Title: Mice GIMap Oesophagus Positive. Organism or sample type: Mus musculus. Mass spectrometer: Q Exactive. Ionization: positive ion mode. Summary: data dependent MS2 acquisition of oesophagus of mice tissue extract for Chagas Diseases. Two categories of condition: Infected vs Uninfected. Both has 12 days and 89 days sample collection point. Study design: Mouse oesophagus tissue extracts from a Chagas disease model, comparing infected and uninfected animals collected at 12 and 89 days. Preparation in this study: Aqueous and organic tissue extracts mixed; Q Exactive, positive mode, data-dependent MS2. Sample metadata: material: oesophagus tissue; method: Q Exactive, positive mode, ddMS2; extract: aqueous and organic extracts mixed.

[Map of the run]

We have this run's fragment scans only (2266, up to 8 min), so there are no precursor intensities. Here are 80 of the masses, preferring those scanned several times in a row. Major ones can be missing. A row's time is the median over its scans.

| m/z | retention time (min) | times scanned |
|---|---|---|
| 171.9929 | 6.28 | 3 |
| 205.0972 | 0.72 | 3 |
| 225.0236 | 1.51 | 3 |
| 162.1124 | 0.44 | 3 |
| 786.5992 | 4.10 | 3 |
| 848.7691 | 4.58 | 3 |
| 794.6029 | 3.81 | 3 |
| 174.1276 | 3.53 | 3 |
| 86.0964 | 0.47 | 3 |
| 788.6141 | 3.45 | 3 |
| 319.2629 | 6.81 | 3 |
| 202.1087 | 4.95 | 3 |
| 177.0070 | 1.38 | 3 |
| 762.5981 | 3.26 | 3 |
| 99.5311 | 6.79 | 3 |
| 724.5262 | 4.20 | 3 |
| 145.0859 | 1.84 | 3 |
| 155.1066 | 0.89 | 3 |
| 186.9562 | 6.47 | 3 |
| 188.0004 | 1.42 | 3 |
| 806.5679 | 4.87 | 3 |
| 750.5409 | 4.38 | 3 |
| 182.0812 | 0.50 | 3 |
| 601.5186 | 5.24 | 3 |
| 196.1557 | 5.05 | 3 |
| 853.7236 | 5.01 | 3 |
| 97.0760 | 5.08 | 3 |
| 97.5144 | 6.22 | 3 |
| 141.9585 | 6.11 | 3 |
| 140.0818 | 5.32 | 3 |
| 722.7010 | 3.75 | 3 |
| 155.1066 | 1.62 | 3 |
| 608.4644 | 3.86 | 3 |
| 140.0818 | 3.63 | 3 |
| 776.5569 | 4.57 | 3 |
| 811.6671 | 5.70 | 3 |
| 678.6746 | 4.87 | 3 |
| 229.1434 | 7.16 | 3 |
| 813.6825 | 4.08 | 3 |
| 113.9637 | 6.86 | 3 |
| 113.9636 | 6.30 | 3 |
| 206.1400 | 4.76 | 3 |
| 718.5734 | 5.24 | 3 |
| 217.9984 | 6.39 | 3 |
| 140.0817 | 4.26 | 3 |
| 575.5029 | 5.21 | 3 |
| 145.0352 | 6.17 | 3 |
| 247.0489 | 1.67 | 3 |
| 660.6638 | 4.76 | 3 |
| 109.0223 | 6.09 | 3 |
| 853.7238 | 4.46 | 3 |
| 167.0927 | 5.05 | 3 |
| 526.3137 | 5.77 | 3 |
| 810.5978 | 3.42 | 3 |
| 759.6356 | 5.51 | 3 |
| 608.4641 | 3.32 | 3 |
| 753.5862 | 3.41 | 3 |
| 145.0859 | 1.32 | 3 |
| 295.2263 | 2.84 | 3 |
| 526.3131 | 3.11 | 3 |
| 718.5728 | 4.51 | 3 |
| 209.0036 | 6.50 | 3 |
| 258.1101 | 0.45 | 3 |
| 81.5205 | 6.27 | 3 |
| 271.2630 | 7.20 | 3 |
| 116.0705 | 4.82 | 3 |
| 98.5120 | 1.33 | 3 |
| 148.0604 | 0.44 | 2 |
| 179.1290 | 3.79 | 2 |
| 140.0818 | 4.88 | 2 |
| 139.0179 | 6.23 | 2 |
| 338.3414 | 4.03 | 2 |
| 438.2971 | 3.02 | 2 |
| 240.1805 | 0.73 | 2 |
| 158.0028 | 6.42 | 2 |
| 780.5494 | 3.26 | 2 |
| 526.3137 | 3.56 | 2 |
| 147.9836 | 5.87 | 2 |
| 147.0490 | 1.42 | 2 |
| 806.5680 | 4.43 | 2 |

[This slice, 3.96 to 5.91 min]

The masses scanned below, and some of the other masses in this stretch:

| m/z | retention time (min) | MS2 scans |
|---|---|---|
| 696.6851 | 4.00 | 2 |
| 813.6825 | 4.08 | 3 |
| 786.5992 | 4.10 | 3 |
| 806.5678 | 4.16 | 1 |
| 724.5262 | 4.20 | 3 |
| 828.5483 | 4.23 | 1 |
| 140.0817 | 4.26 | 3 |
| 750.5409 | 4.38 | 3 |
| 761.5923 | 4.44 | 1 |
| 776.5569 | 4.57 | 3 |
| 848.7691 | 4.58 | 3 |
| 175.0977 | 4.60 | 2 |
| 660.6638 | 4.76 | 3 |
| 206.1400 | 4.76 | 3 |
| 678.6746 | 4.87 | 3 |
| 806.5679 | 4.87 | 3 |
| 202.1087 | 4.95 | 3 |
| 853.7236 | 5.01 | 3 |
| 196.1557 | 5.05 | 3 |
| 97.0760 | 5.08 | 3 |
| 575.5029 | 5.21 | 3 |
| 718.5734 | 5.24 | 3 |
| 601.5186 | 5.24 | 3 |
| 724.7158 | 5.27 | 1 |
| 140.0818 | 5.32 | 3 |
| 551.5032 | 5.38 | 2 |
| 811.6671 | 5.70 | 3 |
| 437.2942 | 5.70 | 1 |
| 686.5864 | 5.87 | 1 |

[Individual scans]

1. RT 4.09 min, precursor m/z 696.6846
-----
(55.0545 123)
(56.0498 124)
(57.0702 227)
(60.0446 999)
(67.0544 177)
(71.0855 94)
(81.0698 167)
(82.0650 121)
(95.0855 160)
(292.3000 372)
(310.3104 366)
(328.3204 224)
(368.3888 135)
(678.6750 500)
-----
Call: C44H90NO4+; most likely C44H89NO4 as [M+H]+. No structure assigned. Estimated probability 0.94. Likely class: Sphingolipids.
Fragment ions:
55.0545: C4H7+
56.0498: C3H6N+
57.0702: C4H9+
60.0446: C2H6NO+
67.0544: C5H7+
71.0855: C5H11+
81.0698: C6H9+
82.0650: C5H8N+
95.0855: C7H11+
292.3000: C20H38N+
310.3104: C20H40NO+
328.3204: C20H42NO2+
368.3888: C24H50NO+
678.6750: C44H88NO3+

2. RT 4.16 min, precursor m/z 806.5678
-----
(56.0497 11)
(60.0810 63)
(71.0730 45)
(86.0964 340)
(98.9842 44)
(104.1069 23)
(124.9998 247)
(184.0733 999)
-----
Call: [M+H]+ of PC 38:6, C46H80NO8P (rule-based lipid annotation). Sum composition; the individual chains are not resolved.
Fragment ions:
60.0810: C3H10N+
86.0964: C5H12N+
98.9842: H4O4P+
124.9998: C2H6O4P+
184.0733: C5H15NO4P+

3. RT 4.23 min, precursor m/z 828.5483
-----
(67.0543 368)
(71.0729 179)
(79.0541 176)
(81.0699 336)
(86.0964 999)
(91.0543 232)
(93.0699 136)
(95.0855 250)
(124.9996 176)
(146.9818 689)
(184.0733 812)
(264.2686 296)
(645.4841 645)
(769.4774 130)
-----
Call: Appears at about the same time as scan 2, and the two masses fit one molecule, C46H80NO8P, as [M+H]+ there and [M+Na]+ here. The ion is then C46H80NNaO8P+.
Fragment ions:
67.0543: C5H7+
79.0541: C6H7+
81.0699: C6H9+
86.0964: C5H12N+
91.0543: C7H7+
93.0699: C7H9+
95.0855: C7H11+
146.9818: C2H5NaO4P+
264.2686: C18H34N+
769.4774: C43H71NaO8P+

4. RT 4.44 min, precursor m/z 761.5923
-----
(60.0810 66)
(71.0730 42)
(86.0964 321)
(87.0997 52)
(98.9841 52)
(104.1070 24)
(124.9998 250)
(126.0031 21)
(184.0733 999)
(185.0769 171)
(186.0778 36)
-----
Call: Small ions: 86.0964 C5H12N+, 60.0810 C3H10N+.

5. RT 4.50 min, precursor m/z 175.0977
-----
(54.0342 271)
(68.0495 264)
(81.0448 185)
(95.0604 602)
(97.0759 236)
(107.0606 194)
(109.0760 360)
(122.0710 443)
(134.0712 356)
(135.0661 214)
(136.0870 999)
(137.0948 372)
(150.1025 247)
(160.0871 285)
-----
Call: The ion is C9H11N4+. This scan alone may not settle the call. Estimated probability 0.96.
Fragment ions:
54.0342: C3H4N+
68.0495: C4H6N+
81.0448: C4H5N2+
95.0604: C5H7N2+
97.0759: C5H9N2+
107.0606: C6H7N2+
109.0760: C6H9N2+
122.0710: C6H8N3+
134.0712: C7H8N3+
135.0661: C6H7N4+
136.0870: C7H10N3+

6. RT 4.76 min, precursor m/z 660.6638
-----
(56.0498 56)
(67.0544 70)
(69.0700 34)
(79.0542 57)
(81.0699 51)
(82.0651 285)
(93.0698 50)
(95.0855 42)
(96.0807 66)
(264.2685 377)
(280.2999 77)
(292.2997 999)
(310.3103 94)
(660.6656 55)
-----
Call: [M+H-H2O]+ of Cer 44:1;O2, C44H87NO3 (rule-based lipid annotation).
Fragment ions:
56.0498: C3H6N+
67.0544: C5H7+
79.0542: C6H7+
81.0699: C6H9+
82.0651: C5H8N+
93.0698: C7H9+
95.0855: C7H11+
96.0807: C6H10N+
264.2685: C18H34N+
280.2999: C19H38N+
292.2997: C20H38N+
310.3103: C20H40NO+
660.6656: C44H86NO2+ precursor

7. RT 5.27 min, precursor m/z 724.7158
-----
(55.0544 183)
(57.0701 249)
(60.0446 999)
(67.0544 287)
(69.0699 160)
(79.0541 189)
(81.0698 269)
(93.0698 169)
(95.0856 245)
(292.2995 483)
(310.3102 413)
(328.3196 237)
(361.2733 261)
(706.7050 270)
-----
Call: Best formula C46H93NO4 as [M+H]+; not identified further.
Fragment ions:
55.0544: C4H7+
57.0701: C4H9+
60.0446: C2H6NO+
67.0544: C5H7+
69.0699: C5H9+
79.0541: C6H7+
81.0698: C6H9+
93.0698: C7H9+
95.0856: C7H11+
292.2995: C20H38N+
310.3102: C20H40NO+
328.3196: C20H42NO2+
706.7050: C46H92NO3+

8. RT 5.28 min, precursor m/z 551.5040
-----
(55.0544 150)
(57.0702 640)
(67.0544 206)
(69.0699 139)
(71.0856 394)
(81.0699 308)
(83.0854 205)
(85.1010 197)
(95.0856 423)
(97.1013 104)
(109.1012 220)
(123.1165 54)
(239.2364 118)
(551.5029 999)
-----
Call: Tentative composition C35H67O4+.
Fragment ions:
55.0544: C4H7+
57.0702: C4H9+
67.0544: C5H7+
69.0699: C5H9+
71.0856: C5H11+
81.0699: C6H9+
83.0854: C6H11+
85.1010: C6H13+
95.0856: C7H11+
97.1013: C7H13+
109.1012: C8H13+
123.1165: C9H15+
239.2364: C16H31O+
551.5029: C35H67O4+ precursor

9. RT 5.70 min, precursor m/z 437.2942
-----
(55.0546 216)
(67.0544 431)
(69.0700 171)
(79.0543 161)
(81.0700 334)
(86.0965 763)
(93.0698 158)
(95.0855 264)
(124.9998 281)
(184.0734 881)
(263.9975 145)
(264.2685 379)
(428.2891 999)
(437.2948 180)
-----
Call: Small ions: 95.0855 C7H11+, 93.0698 C7H9+, 86.0965 C5H12N+, 81.0700 C6H9+, 79.0543 C6H7+, 69.0700 C5H9+, 67.0544 C5H7+, 55.0546 C4H7+.

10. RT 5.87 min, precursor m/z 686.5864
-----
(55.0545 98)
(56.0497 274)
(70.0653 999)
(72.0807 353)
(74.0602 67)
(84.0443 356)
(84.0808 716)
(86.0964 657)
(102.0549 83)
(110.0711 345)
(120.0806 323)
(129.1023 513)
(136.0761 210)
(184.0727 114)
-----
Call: Small ions: 136.0761 C8H10NO+, 129.1023 C6H13N2O+, 120.0806 C8H10N+, 110.0711 C5H8N3+, 102.0549 C4H8NO2+, 86.0964 C5H12N+, 84.0808 C5H10N+, 84.0443 C4H6NO+, 74.0602 C3H8NO+, 72.0807 C4H10N+, 70.0653 C4H8N+, 56.0497 C3H6N+, 55.0545 C4H7+. Commonly read as 136.0761 (tyrosine immonium), 120.0806 (phenylalanine immonium), 110.0711 (histidine immonium), though other structures fit.

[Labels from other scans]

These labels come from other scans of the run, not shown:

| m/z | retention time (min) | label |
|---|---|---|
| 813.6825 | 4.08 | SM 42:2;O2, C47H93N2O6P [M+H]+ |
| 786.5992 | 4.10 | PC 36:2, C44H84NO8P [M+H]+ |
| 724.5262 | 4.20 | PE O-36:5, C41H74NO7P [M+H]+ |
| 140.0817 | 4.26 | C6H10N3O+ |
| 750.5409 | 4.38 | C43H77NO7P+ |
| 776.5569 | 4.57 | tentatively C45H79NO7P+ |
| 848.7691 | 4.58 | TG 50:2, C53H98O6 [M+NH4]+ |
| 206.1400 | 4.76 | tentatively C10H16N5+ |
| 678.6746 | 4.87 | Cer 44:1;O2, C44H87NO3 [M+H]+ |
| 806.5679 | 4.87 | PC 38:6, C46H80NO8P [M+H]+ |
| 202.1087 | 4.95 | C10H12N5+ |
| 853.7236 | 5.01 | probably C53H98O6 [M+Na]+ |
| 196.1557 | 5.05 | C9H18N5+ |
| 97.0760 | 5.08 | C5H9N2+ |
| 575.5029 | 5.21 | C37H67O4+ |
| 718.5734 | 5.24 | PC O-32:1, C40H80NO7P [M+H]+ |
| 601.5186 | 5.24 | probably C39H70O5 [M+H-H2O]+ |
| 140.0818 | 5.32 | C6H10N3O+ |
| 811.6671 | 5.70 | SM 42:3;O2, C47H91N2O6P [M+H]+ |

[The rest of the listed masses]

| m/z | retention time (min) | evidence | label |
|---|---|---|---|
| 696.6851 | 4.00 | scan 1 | probably C44H89NO4 [M+H]+ |
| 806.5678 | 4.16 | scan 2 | PC 38:6, C46H80NO8P [M+H]+ |
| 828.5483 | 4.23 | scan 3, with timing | probably [M+Na]+ of the molecule that gives 806.5678 (PC 38:6) |
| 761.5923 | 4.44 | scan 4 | not assigned |
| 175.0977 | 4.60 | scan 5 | probably C9H11N4+ |
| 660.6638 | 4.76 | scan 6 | Cer 44:1;O2, C44H87NO3 [M+H-H2O]+ |
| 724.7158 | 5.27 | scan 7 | probably C46H93NO4 [M+H]+ |
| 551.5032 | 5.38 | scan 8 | tentatively C35H67O4+ |
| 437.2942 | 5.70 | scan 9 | not assigned |
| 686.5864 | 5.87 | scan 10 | not assigned |

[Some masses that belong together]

- At 4.16 min, 2 masses probably come from one molecule, PC 38:6 (C46H80NO8P): 806.5678 [M+H]+ and 828.5483 [M+Na]+.